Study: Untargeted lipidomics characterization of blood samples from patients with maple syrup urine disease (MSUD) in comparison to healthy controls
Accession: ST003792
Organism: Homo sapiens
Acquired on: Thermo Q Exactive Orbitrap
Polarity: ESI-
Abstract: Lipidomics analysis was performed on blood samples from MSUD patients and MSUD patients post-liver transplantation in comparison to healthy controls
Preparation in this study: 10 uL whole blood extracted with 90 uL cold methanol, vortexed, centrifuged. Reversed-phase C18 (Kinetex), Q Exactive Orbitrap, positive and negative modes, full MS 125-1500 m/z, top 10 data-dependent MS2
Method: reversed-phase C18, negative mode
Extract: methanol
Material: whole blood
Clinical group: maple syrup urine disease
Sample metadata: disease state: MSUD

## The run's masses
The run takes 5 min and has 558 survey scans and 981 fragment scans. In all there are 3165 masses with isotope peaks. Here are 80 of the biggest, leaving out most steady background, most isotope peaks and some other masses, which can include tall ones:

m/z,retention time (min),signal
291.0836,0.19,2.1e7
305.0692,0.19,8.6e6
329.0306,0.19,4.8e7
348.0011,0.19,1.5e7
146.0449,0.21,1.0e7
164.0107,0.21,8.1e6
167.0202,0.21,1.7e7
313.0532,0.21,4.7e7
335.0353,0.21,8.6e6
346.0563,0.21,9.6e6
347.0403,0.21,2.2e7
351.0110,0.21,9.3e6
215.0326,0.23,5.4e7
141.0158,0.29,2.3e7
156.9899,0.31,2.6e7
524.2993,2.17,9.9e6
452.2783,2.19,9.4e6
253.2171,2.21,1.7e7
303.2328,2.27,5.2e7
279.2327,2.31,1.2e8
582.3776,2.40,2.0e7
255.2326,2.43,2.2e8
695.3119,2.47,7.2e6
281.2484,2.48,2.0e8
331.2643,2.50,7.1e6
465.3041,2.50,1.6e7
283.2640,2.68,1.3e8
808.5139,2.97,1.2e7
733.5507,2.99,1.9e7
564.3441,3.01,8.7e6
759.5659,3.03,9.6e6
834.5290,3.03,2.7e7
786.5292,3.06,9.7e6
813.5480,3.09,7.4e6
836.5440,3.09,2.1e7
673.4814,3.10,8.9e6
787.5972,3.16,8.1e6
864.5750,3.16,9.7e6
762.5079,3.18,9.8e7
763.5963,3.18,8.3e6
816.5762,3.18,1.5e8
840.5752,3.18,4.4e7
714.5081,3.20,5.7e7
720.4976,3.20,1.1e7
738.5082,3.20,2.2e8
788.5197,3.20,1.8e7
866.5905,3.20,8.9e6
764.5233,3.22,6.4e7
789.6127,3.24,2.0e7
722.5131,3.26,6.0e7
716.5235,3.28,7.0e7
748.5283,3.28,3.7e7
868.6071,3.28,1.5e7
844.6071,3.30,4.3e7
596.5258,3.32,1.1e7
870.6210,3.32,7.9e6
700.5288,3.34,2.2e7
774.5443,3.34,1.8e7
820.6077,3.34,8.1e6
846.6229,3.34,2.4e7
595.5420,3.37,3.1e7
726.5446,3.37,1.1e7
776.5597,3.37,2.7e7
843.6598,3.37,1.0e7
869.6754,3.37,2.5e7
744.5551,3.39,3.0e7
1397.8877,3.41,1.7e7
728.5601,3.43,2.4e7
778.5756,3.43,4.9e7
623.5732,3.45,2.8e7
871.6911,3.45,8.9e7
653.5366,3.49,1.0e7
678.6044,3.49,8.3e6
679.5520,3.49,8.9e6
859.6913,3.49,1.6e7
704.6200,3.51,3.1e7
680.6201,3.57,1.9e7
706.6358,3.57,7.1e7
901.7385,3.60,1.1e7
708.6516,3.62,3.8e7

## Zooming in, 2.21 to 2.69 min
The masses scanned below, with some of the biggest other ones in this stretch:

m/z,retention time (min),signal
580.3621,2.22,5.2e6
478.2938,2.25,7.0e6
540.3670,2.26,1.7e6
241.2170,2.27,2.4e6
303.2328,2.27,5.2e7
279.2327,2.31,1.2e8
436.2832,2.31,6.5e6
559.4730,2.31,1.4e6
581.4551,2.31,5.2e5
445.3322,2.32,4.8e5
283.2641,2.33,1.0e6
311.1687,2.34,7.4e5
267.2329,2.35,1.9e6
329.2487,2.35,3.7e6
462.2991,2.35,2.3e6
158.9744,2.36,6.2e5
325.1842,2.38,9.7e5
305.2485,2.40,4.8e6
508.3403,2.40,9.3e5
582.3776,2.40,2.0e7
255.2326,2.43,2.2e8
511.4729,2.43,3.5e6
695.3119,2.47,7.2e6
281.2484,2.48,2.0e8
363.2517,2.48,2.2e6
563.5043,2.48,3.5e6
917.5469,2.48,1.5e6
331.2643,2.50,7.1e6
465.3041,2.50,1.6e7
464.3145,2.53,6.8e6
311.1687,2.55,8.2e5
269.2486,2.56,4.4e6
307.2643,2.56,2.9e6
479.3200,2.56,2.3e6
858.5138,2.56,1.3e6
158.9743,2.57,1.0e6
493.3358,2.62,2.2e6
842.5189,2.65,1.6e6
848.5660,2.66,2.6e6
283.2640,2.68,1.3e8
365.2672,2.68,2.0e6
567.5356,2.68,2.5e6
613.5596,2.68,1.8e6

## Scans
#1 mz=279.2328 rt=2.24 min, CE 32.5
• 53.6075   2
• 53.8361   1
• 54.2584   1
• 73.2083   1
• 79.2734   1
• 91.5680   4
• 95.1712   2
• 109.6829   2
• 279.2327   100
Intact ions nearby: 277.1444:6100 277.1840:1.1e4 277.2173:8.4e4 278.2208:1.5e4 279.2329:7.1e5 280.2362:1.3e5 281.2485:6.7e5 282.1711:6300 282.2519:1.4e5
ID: Ion formula C18H31O2-; adduct and structure open. Possibly formed in the source.

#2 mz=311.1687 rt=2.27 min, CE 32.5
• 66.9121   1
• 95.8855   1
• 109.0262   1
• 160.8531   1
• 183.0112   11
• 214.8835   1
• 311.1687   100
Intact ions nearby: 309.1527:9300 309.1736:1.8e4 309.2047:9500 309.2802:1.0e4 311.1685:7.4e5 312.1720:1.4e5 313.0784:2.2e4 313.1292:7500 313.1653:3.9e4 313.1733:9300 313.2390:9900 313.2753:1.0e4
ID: Best ion formula, uncertain: C17H27O3S-.
Peak formulas, by exact mass: m/z 183.0112 C8H7O3S- (loss of C9H20); m/z 311.1687 C17H27O3S- precursor
Ranked candidates for C17H28O3S [M-H]-: 0.11 C11-LAS, CCCCCCC(CCCC)c1ccc(S(=O)(=O)O)cc1; 0.05 4-undecan-3-ylbenzenesulfonic acid, CCCCCCCCC(CC)c1ccc(S(=O)(=O)O)cc1; 0.04 4-undecylbenzenesulfonic acid, CCCCCCCCCCCc1ccc(S(=O)(=O)O)cc1; 0.80 something else

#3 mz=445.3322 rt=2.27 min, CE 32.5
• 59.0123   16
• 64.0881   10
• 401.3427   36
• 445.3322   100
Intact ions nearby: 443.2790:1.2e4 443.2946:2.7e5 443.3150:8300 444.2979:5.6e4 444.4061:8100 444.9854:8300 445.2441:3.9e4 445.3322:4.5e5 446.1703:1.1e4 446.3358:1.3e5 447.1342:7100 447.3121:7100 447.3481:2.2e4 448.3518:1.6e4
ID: C28H45O4-; most likely C28H46O4 as [M-H]-. No structure assigned.
Peak formulas, by exact mass: m/z 401.3427 C27H45O2- (loss of CO2); m/z 445.3322 C28H45O4- precursor
Ranked candidates for C28H46O4 [M-H]-: 0.19 CC(C)C(C)CCC(C)C1CCC2C3=CCC(CC(=O)O)C(C)(CC(=O)O)C3CCC21C; 0.06 CC(C)CCCC(C)C1CCC2C3CC=C4CC(O)CC(OC(=O)O)C4(C)C3CCC12C; 0.03 CC(CCC(C)C1CCC2C3CCC4CCCCC4(C)C3CCC12C(=O)O)C(C)C(=O)O; 0.72 something else

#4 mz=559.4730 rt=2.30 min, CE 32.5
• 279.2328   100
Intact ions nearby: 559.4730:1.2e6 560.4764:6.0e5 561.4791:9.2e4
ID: Elutes with scan 1, and the two masses fit one molecule, C18H32O2, as [M-H]- there and [2M-H]- here. The ion is then C36H63O4-.
Peak formulas, by exact mass: m/z 279.2328 C18H31O2-

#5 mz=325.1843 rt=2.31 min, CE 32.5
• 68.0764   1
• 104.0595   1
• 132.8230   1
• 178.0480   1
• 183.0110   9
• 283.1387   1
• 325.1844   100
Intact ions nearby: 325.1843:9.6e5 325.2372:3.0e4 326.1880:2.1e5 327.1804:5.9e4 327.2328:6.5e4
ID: Best ion formula, uncertain: C18H29O3S-.
Peak formulas, by exact mass: m/z 183.0110 C8H7O3S- (loss of C10H22); m/z 325.1844 C18H29O3S- precursor

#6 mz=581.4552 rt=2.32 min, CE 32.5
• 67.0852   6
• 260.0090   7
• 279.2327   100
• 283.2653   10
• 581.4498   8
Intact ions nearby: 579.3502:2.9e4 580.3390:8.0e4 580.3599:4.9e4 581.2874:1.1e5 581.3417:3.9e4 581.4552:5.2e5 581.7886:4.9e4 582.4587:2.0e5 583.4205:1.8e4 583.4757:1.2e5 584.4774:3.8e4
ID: Comes out with scan 1, and the two masses fit one molecule, C18H32O2, as [M-H]- there and [2M+Na-2H]- here. So this ion is probably C36H62NaO4-.
Peak formulas, by exact mass: m/z 279.2327 C18H31O2-; m/z 581.4498 C36H62NaO4- precursor

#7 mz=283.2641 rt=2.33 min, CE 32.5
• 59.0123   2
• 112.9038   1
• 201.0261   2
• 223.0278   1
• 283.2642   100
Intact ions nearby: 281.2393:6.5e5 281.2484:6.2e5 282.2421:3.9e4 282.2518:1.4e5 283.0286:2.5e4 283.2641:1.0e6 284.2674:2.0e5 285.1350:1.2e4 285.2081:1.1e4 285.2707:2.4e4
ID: Best ion formula, uncertain: C18H35O2-.

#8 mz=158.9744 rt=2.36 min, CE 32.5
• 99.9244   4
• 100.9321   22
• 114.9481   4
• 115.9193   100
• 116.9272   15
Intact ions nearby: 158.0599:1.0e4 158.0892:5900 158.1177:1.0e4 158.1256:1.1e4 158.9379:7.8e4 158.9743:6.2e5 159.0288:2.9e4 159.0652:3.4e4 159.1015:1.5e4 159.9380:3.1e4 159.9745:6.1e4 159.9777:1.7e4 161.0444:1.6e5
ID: Likely inorganic or metal-containing ion.

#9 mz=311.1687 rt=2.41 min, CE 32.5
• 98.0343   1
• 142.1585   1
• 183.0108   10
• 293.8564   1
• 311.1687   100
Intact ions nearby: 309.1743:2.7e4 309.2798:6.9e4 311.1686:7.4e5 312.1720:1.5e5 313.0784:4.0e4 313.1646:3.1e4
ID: Best ion formula, uncertain: C17H27O3S-. This scan alone may not settle the call.

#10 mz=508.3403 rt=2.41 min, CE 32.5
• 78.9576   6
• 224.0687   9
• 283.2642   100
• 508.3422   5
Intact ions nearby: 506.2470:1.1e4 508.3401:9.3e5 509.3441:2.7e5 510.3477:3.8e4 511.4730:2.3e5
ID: C25H51NO7P-; most likely C25H52NO7P as [M-H]-. No structure assigned. Likely class: Glycerophospholipids.
Peak formulas, by exact mass: m/z 224.0687 C7H15NO5P-; m/z 283.2642 C18H35O2-; m/z 508.3422 C25H51NO7P- precursor
Ranked candidates for C25H52NO7P [M-H]-: 0.47 CCCCCCCCCCCCCCCCCC(=O)OCC(O)COP(=O)(O)OCCN(C)C; 0.53 something else

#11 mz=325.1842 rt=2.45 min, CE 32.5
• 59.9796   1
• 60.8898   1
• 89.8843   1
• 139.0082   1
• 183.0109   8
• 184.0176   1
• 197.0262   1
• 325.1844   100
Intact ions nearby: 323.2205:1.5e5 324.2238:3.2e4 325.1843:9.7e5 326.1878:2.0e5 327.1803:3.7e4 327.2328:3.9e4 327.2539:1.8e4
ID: Ion formula C18H29O3S-; adduct and structure open. This scan alone may not settle the call.

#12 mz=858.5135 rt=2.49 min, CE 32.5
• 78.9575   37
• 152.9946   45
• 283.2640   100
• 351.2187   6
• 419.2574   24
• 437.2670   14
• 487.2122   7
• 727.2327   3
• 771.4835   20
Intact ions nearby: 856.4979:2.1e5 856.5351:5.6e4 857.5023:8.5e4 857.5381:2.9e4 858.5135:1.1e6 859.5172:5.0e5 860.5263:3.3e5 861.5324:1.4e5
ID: Best ion formula, uncertain: C44H77NO13P-.
Peak formulas, by exact mass: m/z 283.2640 C18H35O2-; m/z 419.2574 C21H40O6P-; m/z 437.2670 C21H42O7P-

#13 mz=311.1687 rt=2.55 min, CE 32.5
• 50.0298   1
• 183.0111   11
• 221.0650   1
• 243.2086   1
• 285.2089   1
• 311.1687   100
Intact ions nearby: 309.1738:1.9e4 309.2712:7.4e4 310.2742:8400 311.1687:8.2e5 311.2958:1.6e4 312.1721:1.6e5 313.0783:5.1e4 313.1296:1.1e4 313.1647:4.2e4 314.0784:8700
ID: [M-H]- of C17H28O3S; probably C11-LAS, CCCCCCC(CCCC)c1ccc(S(=O)(=O)O)cc1 or a near isomer. Likely class: Benzene and substituted derivatives.
Peak formulas, by exact mass: m/z 183.0111 C8H7O3S- (loss of C9H20); m/z 311.1687 C17H27O3S- precursor
Ranked candidates for C17H28O3S [M-H]-: 0.23 C11-LAS, CCCCCCC(CCCC)c1ccc(S(=O)(=O)O)cc1; 0.08 4-undecan-3-ylbenzenesulfonic acid, CCCCCCCCC(CC)c1ccc(S(=O)(=O)O)cc1; 0.05 4-undecylbenzenesulfonic acid, CCCCCCCCCCCc1ccc(S(=O)(=O)O)cc1; 0.64 something else

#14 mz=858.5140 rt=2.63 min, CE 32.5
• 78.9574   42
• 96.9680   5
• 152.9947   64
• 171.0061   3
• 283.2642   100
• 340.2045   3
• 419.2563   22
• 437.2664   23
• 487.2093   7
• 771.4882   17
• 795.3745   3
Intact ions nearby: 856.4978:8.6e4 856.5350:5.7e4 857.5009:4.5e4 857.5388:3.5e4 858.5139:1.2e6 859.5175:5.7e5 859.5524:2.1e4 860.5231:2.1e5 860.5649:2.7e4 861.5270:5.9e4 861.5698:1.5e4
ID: Best ion formula, uncertain: C44H77NO13P-.
Peak formulas, by exact mass: m/z 152.9947 C3H6O5P-; m/z 283.2642 C18H35O2-; m/z 419.2563 C21H40O6P-; m/z 437.2664 C21H42O7P-; m/z 487.2093 C23H36O9P-

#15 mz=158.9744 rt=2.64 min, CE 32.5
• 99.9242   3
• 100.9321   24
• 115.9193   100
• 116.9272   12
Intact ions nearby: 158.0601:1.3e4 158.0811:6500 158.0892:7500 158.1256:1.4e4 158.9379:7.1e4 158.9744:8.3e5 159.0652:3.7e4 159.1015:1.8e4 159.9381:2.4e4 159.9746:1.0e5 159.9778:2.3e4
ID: Likely inorganic or metal-containing ion.

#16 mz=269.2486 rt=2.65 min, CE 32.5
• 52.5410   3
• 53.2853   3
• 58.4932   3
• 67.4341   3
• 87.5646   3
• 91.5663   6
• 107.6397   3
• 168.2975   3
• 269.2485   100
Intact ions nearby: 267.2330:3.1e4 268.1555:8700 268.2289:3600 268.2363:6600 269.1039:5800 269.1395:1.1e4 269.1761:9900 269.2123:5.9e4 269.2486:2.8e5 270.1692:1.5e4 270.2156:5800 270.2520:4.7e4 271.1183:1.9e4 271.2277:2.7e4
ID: Best ion formula, uncertain: C17H33O2-. This scan alone may not settle the call.

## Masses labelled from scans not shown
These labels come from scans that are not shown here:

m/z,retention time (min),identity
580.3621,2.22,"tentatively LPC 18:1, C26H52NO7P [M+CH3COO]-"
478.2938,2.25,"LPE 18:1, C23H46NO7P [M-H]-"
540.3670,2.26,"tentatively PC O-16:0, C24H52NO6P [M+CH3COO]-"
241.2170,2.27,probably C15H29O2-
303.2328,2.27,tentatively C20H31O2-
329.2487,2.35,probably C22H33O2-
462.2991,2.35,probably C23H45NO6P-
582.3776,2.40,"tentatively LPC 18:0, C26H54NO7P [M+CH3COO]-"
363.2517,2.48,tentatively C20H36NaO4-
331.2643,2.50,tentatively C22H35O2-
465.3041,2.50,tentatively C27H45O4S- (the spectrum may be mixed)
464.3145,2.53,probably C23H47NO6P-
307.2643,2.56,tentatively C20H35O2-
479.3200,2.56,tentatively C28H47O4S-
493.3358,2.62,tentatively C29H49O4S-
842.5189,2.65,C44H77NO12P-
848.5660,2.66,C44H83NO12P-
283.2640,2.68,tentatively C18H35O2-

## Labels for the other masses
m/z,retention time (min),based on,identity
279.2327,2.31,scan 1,"probably C18H31O2-, which with 559.4730 and 581.4551 fits [M-H]- of C18H32O2"
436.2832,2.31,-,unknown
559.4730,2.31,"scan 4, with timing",probably [2M-H]- of the molecule that gives 279.2327 (C18H32O2)
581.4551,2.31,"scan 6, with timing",probably [2M+Na-2H]- of the molecule that gives 279.2327 (C18H32O2)
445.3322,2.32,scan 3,probably C28H46O4 [M-H]-
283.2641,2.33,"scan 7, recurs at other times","tentatively C18H35O2- (perhaps background, or a peak's tail)"
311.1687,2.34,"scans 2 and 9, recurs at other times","tentatively C17H27O3S- (perhaps background, or a peak's tail)"
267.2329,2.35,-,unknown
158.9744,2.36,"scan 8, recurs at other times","probably an inorganic or metal-containing ion (perhaps background, or a peak's tail)"
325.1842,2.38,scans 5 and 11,tentatively C18H29O3S-
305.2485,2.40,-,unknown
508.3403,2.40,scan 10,probably C25H52NO7P [M-H]-
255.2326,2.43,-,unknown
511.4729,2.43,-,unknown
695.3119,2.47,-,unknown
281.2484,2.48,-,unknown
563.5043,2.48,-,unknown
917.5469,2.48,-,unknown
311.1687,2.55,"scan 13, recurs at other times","likely C11-LAS or an isomer, C17H28O3S [M-H]-, usually a lab contaminant (perhaps background, or a peak's tail)"
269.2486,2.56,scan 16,tentatively C17H33O2-
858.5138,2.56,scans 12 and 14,tentatively C44H77NO13P-
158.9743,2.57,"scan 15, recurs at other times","probably an inorganic or metal-containing ion (perhaps background, or a peak's tail)"
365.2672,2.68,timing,probably [M-H+CH3COONa]- of the molecule that gives 283.2640 (tentatively C18H36O2)
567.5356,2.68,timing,probably [2M-H]- of the molecule that gives 283.2640 (tentatively C18H36O2)
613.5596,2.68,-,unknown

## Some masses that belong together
- At 2.31 min, 3 masses probably come from one molecule, C18H32O2: 279.2327 [M-H]-, 559.4730 [2M-H]- and 581.4551 [2M+Na-2H]-.
- At 2.68 min, 3 masses probably come from one molecule, C18H36O2: 283.2640 [M-H]-, 365.2672 [M-H+CH3COONa]- and 567.5356 [2M-H]-.